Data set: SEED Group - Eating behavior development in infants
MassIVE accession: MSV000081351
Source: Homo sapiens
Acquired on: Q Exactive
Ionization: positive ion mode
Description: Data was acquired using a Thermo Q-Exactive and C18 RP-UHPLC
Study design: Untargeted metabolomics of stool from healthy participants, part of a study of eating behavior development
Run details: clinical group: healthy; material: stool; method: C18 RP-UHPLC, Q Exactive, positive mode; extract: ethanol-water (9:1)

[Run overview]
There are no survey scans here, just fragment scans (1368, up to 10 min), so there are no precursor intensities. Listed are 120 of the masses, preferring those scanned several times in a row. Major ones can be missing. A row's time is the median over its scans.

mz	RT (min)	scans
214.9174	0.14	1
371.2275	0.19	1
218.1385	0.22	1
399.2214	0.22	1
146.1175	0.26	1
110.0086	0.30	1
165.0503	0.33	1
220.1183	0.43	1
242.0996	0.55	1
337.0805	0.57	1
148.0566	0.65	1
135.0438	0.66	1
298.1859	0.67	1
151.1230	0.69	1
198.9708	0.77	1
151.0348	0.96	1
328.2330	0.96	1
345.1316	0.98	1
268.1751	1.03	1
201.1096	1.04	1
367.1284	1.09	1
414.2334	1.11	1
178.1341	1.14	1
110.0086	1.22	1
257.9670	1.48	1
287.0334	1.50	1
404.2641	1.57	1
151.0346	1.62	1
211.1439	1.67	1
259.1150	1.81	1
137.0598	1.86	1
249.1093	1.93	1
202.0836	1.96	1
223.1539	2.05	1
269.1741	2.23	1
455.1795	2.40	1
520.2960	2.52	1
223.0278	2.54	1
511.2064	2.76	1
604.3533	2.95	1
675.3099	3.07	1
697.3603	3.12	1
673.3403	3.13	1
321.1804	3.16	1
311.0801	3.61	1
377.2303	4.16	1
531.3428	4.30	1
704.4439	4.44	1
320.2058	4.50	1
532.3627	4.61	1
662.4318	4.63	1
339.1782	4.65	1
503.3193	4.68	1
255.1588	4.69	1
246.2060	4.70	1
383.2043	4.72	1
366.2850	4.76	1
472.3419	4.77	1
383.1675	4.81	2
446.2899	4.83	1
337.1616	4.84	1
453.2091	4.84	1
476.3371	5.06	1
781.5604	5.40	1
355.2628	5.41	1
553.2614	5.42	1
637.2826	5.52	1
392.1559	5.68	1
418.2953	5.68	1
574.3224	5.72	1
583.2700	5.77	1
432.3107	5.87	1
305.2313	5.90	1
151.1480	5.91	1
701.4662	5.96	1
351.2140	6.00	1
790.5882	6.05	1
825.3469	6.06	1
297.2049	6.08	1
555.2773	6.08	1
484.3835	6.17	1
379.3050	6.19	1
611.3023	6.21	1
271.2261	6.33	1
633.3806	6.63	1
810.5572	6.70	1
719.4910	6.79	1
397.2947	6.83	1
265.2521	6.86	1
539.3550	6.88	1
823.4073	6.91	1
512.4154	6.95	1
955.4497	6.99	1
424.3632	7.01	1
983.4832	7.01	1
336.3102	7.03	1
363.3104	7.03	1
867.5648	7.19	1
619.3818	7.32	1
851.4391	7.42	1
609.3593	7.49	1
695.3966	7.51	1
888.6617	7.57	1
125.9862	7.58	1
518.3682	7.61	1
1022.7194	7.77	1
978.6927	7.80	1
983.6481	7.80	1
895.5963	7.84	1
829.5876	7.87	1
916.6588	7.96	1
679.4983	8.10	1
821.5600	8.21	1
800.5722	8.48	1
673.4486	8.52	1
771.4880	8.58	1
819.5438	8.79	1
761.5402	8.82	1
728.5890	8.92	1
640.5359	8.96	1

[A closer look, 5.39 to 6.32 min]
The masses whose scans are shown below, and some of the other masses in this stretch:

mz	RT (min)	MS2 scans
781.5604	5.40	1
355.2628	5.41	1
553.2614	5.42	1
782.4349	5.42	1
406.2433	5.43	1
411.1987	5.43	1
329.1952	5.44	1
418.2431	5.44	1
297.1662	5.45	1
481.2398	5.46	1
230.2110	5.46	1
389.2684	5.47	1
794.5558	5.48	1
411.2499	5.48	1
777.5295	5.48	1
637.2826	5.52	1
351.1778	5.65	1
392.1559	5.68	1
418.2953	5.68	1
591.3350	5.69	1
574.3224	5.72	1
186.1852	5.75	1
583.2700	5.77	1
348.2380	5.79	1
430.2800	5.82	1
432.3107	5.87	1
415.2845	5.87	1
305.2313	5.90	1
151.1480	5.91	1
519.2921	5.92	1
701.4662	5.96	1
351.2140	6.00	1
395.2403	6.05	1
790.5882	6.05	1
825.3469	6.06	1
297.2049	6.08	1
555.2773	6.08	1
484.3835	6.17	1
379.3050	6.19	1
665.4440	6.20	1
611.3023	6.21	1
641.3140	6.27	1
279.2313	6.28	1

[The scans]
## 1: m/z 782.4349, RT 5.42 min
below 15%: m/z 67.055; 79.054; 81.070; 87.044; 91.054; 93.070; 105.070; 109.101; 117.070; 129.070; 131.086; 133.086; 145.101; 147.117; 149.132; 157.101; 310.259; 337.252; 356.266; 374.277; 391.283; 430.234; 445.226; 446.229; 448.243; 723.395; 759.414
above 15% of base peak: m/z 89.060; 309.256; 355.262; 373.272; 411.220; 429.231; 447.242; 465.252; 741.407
Small ions: 157.101 C12H13+, 149.132 C11H17+, 145.101 C11H13+, 131.086 C10H11+, 105.070 C8H9+, 93.070 C7H9+, 91.054 C7H7+, 89.060 C4H9O2+, 87.044 C4H7O2+, 81.070 C6H9+. Commonly read as 89.060 (polyethylene glycol unit), though other structures fit.

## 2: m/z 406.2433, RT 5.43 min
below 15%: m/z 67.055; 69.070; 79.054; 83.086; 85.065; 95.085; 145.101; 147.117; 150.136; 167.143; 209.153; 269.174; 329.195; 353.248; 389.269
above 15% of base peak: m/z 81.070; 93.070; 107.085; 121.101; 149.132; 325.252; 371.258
C19H36NO8+; most likely C19H32O8 as [M+NH4]+. No structure assigned. Class: Carboxylic acids and derivatives.
Fragment ions:
- 329.195: C17H29O6+ (C2H7NO2 lost)
- 269.174: C15H25O4+
- 209.153: C13H21O2+
- 149.132: C11H17+
- 147.117: C11H15+
- 121.101: C9H13+
- 107.085: C8H11+
- 95.085: C7H11+
- 93.070: C7H9+
- 85.065: C5H9O+
- 83.086: C6H11+
- 81.070: C6H9+
- 79.054: C6H7+
- 67.055: C5H7+

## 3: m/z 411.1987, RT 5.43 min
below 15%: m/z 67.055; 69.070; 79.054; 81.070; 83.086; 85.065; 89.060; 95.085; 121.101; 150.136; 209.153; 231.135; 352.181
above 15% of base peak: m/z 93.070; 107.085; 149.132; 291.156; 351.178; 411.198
Elutes with scan 2, and together they fit one molecule, C19H32O8, as [M+NH4]+ there and [M+Na]+ here. The ion is then C19H32NaO8+.
Fragment ions:
- 411.198: C19H32NaO8+ (precursor)
- 351.178: C17H28NaO6+ (C2H4O2 lost)
- 291.156: C15H24NaO4+
- 231.135: C13H20NaO2+
- 209.153: C13H21O2+
- 149.132: C11H17+
- 121.101: C9H13+
- 107.085: C8H11+
- 95.085: C7H11+
- 93.070: C7H9+
- 89.060: C4H9O2+
- 85.065: C5H9O+
- 83.086: C6H11+
- 81.070: C6H9+
- 79.054: C6H7+
- 67.055: C5H7+

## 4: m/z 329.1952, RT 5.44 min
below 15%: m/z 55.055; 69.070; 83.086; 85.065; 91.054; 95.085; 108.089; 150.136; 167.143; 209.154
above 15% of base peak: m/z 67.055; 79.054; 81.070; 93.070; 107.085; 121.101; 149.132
C17H29O6+; most likely C17H28O6 as [M+H]+. No structure assigned. Class: Carboxylic acids and derivatives.
Fragment ions:
- 149.132: C11H17+
- 121.101: C9H13+
- 107.085: C8H11+
- 95.085: C7H11+
- 93.070: C7H9+
- 91.054: C7H7+
- 85.065: C5H9O+
- 83.086: C6H11+
- 81.070: C6H9+
- 79.054: C6H7+
- 69.070: C5H9+
- 67.055: C5H7+
- 55.055: C4H7+

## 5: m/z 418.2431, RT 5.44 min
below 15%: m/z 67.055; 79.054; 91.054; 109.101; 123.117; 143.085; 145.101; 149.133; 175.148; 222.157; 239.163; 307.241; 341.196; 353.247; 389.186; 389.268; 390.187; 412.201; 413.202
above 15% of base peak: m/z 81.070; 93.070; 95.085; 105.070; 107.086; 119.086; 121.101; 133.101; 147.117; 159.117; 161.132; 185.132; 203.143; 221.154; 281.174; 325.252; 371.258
C20H36NO8+; most likely C20H32O8 as [M+NH4]+. No structure assigned.
Fragment ions:
- 341.196: C18H29O6+ (C2H7NO2 lost)
- 281.174: C16H25O4+
- 239.163: C14H23O3+
- 221.154: C14H21O2+
- 203.143: C14H19O+
- 185.132: C14H17+
- 175.148: C13H19+
- 161.132: C12H17+
- 159.117: C12H15+
- 149.133: C11H17+
- 147.117: C11H15+
- 145.101: C11H13+
- 143.085: C11H11+
- 123.117: C9H15+
- 121.101: C9H13+
- 119.086: C9H11+
- 109.101: C8H13+
- 107.086: C8H11+
- 105.070: C8H9+
- 95.085: C7H11+
- 93.070: C7H9+
- 91.054: C7H7+
- 81.070: C6H9+
- 79.054: C6H7+
- 67.055: C5H7+

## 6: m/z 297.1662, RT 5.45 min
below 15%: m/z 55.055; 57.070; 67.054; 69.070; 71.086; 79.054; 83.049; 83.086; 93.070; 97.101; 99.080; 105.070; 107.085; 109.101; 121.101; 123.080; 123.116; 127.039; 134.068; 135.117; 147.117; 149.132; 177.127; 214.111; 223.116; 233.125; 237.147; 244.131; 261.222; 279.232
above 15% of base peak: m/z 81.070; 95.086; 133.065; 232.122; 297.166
Tentative composition C14H26NaO5+. Another ion of the same compound would help confirm this.
Fragment ions:
- 297.166: C14H26NaO5+ (precursor)
- 237.147: C12H22NaO3+ (C2H4O2 lost)
- 147.117: C11H15+
- 135.117: C10H15+
- 133.065: C9H9O+
- 121.101: C9H13+
- 109.101: C8H13+
- 107.085: C8H11+
- 105.070: C8H9+
- 99.080: C6H11O+
- 95.086: C7H11+
- 93.070: C7H9+
- 83.086: C6H11+
- 81.070: C6H9+
- 79.054: C6H7+
- 71.086: C5H11+
- 69.070: C5H9+
- 67.054: C5H7+
- 57.070: C4H9+

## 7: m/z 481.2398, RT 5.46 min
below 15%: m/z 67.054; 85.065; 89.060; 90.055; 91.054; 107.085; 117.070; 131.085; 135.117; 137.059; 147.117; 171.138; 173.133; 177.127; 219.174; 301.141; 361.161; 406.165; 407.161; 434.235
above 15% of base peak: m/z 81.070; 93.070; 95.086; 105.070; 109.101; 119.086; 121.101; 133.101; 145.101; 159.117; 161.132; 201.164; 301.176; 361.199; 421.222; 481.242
Tentative composition C23H38NaO9+.
Fragment ions:
- 481.242: C23H38NaO9+ (precursor)
- 361.199: C19H30NaO5+
- 361.161: C18H26NaO6+
- 301.176: C17H26NaO3+
- 301.141: C16H22NaO4+
- 219.174: C15H23O+
- 201.164: C15H21+
- 177.127: C12H17O+
- 173.133: C13H17+
- 171.138: C10H19O2+
- 161.132: C12H17+
- 159.117: C12H15+
- 147.117: C11H15+
- 145.101: C11H13+
- 137.059: C8H9O2+
- 135.117: C10H15+
- 131.085: C10H11+
- 121.101: C9H13+
- 119.086: C9H11+
- 117.070: C9H9+
- 109.101: C8H13+
- 107.085: C8H11+
- 105.070: C8H9+
- 95.086: C7H11+
- 93.070: C7H9+
- 91.054: C7H7+
- 89.060: C4H9O2+
- 85.065: C5H9O+
- 81.070: C6H9+
- 67.054: C5H7+

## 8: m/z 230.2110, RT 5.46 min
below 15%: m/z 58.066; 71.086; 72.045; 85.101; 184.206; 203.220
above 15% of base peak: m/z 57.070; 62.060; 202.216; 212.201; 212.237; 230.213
C13H28NO2+; most likely C13H27NO2 as [M+H]+. No structure assigned.
Fragment ions:
- 230.213: C13H28NO2+ (precursor)
- 212.201: C13H26NO+ (H2O lost)
- 202.216: C12H28NO+ (CO lost)
- 184.206: C12H26N+ (CH2O2 lost)
- 85.101: C6H13+
- 72.045: C3H6NO+
- 71.086: C5H11+
- 62.060: C2H8NO+
- 58.066: C3H8N+
- 57.070: C4H9+

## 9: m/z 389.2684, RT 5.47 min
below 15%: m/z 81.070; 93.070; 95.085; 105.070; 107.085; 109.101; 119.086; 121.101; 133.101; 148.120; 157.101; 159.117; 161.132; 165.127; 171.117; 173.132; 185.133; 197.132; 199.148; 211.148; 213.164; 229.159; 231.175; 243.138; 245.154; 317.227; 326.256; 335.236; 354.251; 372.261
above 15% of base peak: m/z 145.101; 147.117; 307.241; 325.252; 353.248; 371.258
Composition C24H37O4+; not identified further. Class: Steroids and steroid derivatives.
Fragment ions:
- 371.258: C24H35O3+ (H2O lost)
- 353.248: C24H33O2+ (2 H2O lost)
- 335.236: C24H31O+ (3 H2O lost)
- 325.252: C23H33O+ (CH2O2 + H2O lost)
- 307.241: C23H31+
- 243.138: C16H19O2+
- 229.159: C16H21O+
- 213.164: C16H21+
- 211.148: C16H19+
- 199.148: C15H19+
- 197.132: C15H17+
- 185.133: C14H17+
- 165.127: C11H17O+
- 161.132: C12H17+
- 159.117: C12H15+
- 147.117: C11H15+
- 145.101: C11H13+
- 119.086: C9H11+
- 109.101: C8H13+
- 107.085: C8H11+
- 105.070: C8H9+
- 95.085: C7H11+

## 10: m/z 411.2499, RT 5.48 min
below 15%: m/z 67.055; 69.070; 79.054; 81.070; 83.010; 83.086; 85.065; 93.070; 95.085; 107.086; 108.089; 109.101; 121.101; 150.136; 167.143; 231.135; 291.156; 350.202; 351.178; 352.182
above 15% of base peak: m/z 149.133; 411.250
Tentative composition C24H36NaO4+.
Fragment ions:
- 411.250: C24H36NaO4+ (precursor)
- 291.156: C15H24NaO4+
- 231.135: C13H20NaO2+
- 149.133: C11H17+
- 121.101: C9H13+
- 107.086: C8H11+
- 95.085: C7H11+
- 93.070: C7H9+
- 83.086: C6H11+
- 83.010: C2H4NaO2+
- 81.070: C6H9+
- 79.054: C6H7+
- 69.070: C5H9+

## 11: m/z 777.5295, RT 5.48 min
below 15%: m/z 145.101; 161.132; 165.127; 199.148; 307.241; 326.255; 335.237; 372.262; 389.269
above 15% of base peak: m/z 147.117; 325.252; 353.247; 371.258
Tentative composition C48H73O8+.
Fragment ions:
- 389.269: C24H37O4+
- 371.258: C24H35O3+
- 353.247: C24H33O2+
- 335.237: C24H31O+
- 325.252: C23H33O+
- 307.241: C23H31+
- 165.127: C11H17O+
- 147.117: C11H15+
- 145.101: C11H13+

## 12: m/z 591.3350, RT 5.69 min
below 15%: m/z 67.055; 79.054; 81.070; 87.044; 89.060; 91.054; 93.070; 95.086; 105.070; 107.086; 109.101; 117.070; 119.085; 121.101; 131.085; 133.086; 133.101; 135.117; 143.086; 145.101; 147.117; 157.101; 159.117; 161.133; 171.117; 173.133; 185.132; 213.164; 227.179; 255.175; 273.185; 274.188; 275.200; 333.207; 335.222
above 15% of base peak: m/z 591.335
C27H52NaO12+; most likely C27H52O12 as [M+Na]+. No structure assigned. Class: Carboxylic acids and derivatives. Another ion of the same compound would help confirm this.
Fragment ions:
- 591.335: C27H52NaO12+ (precursor)
- 275.200: C18H27O2+
- 273.185: C18H25O2+
- 255.175: C18H23O+
- 227.179: C17H23+
- 213.164: C16H21+
- 185.132: C14H17+
- 173.133: C13H17+
- 171.117: C13H15+
- 161.133: C12H17+
- 159.117: C12H15+
- 157.101: C12H13+
- 147.117: C11H15+
- 145.101: C11H13+
- 143.086: C11H11+
- 135.117: C10H15+
- 131.085: C10H11+
- 121.101: C9H13+
- 119.085: C9H11+
- 117.070: C9H9+
- 109.101: C8H13+
- 107.086: C8H11+
- 105.070: C8H9+
- 95.086: C7H11+
- 93.070: C7H9+
- 91.054: C7H7+
- 89.060: C4H9O2+
- 87.044: C4H7O2+
- 81.070: C6H9+
- 79.054: C6H7+
- 67.055: C5H7+

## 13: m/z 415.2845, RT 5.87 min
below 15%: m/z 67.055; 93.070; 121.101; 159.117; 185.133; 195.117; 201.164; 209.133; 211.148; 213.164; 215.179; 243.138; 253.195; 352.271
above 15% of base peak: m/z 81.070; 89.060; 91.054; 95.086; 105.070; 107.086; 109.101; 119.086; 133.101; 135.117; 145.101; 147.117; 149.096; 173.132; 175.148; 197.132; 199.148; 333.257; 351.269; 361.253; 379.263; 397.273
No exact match. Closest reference: Gitoxigenin, CC12CCC(O)CC1CCC1C2CCC2(C)C(C3=CC(=O)OC3)C(O)CC12O ([M+H-H2O]+ 373.2373), shifted by +42.0470 (+C3H6). Ion formula C26H39O4+. Treat the relationship as a lead only.
Fragment ions:
- 397.273: C26H37O3+ (H2O lost)
- 379.263: C26H35O2+ (2 H2O lost)
- 361.253: C26H33O+ (3 H2O lost)
- 351.269: C25H35O+ (CH2O2 + H2O lost)
- 333.257: C25H33+
- 253.195: C19H25+
- 215.179: C16H23+
- 213.164: C16H21+
- 211.148: C16H19+
- 209.133: C16H17+
- 201.164: C15H21+
- 199.148: C15H19+
- 197.132: C15H17+
- 195.117: C15H15+
- 185.133: C14H17+
- 175.148: C13H19+
- 173.132: C13H17+
- 159.117: C12H15+
- 147.117: C11H15+
- 145.101: C11H13+
- 135.117: C10H15+
- 121.101: C9H13+
- 119.086: C9H11+
- 109.101: C8H13+
- 107.086: C8H11+
- 105.070: C8H9+
- 95.086: C7H11+
- 93.070: C7H9+
- 91.054: C7H7+
- 81.070: C6H9+
- 67.055: C5H7+

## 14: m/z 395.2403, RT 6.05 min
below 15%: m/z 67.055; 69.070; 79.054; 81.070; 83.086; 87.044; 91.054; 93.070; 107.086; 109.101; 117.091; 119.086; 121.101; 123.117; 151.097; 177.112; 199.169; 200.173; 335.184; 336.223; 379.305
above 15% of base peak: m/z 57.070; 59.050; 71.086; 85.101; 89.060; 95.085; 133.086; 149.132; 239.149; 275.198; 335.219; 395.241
C20H36NaO6+; most likely C20H36O6 as [M+Na]+. No structure assigned.
Fragment ions:
- 395.241: C20H36NaO6+ (precursor)
- 335.219: C18H32NaO4+ (C2H4O2 lost)
- 275.198: C16H28NaO2+
- 239.149: C10H23O6+
- 199.169: C12H23O2+
- 177.112: C8H17O4+
- 151.097: C6H15O4+
- 149.132: C11H17+
- 123.117: C9H15+
- 121.101: C9H13+
- 119.086: C9H11+
- 117.091: C6H13O2+
- 109.101: C8H13+
- 107.086: C8H11+
- 95.085: C7H11+
- 93.070: C7H9+
- 91.054: C7H7+
- 89.060: C4H9O2+
- 87.044: C4H7O2+
- 85.101: C6H13+
- 83.086: C6H11+
- 81.070: C6H9+
- 79.054: C6H7+
- 71.086: C5H11+
- 69.070: C5H9+
- 67.055: C5H7+
- 59.050: C3H7O+
- 57.070: C4H9+

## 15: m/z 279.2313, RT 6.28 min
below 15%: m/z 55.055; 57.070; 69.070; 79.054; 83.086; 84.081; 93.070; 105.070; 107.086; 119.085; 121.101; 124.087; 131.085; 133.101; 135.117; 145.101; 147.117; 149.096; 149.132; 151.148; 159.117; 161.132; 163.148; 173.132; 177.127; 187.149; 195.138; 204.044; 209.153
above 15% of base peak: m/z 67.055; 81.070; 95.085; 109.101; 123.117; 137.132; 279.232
C18H30O2, seen as [M+H]+: FA 18:3. Double-bond position and branching are not determined. Class: fatty acid.
Fragment ions:
- 279.232: C18H31O2+ (precursor)
- 209.153: C13H21O2+ (C5H10 lost)
- 195.138: C12H19O2+ (C6H12 lost)
- 177.127: C12H17O+
- 163.148: C12H19+
- 161.132: C12H17+
- 151.148: C11H19+
- 149.132: C11H17+
- 149.096: C10H13O+
- 147.117: C11H15+
- 145.101: C11H13+
- 137.132: C10H17+
- 135.117: C10H15+
- 131.085: C10H11+
- 123.117: C9H15+
- 121.101: C9H13+
- 119.085: C9H11+
- 109.101: C8H13+
- 107.086: C8H11+
- 105.070: C8H9+
- 95.085: C7H11+
- 93.070: C7H9+
- 83.086: C6H11+
- 81.070: C6H9+
- 79.054: C6H7+
- 69.070: C5H9+
- 67.055: C5H7+
- 55.055: C4H7+

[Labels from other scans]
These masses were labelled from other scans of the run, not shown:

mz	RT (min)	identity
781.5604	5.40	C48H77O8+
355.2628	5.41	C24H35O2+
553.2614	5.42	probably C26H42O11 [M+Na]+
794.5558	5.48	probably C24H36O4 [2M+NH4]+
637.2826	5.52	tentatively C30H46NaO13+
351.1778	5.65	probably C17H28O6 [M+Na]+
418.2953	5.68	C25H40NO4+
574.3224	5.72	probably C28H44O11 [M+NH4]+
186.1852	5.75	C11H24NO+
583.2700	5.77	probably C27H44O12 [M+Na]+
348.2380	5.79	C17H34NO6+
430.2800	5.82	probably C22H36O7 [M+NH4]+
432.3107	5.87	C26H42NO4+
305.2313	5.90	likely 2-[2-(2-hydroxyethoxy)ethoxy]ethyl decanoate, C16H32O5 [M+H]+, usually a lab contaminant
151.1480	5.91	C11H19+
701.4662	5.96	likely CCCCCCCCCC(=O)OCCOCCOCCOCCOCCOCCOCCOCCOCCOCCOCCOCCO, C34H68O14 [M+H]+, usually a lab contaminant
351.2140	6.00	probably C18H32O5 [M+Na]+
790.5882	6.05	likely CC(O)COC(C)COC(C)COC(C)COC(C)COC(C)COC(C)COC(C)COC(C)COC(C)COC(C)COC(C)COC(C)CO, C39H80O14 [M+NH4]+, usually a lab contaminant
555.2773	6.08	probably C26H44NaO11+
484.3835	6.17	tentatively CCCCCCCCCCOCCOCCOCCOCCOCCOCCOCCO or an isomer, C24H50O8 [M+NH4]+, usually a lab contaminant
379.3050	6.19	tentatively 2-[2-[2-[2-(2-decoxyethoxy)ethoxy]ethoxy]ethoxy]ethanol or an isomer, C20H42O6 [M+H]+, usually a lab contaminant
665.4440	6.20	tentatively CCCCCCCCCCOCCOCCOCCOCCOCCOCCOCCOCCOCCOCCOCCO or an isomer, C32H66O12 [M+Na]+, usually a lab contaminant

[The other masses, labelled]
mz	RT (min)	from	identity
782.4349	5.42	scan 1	unassigned
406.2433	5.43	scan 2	probably C19H32O8 [M+NH4]+
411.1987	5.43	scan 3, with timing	probably [M+Na]+ of the molecule that gives 406.2433 (C19H32O8)
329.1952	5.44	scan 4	probably C17H28O6 [M+H]+
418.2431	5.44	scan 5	probably C20H32O8 [M+NH4]+
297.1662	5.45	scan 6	tentatively C14H26NaO5+
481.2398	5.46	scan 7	tentatively C23H38NaO9+
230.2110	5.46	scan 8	probably C13H27NO2 [M+H]+
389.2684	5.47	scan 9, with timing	probably [M+H]+ of the molecule that gives 794.5558 (C24H36O4)
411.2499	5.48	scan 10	tentatively C24H36NaO4+
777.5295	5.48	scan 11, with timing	probably [2M+H]+ of the molecule that gives 794.5558 (C24H36O4)
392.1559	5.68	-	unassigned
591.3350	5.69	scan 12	probably C27H52O12 [M+Na]+
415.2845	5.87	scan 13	C26H39O4+
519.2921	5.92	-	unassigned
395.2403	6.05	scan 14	probably C20H36O6 [M+Na]+
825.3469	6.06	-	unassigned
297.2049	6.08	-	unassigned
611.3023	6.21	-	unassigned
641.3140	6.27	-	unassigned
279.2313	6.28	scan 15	putatively FA 18:3, C18H30O2 [M+H]+

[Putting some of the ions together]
- At 5.43 min, 2 masses probably come from one molecule, C19H32O8: 406.2433 [M+NH4]+ and 411.1987 [M+Na]+.
- At 5.48 min, 3 masses probably come from one molecule, C24H36O4: 794.5558 [2M+NH4]+, 389.2684 [M+H]+ and 777.5295 [2M+H]+.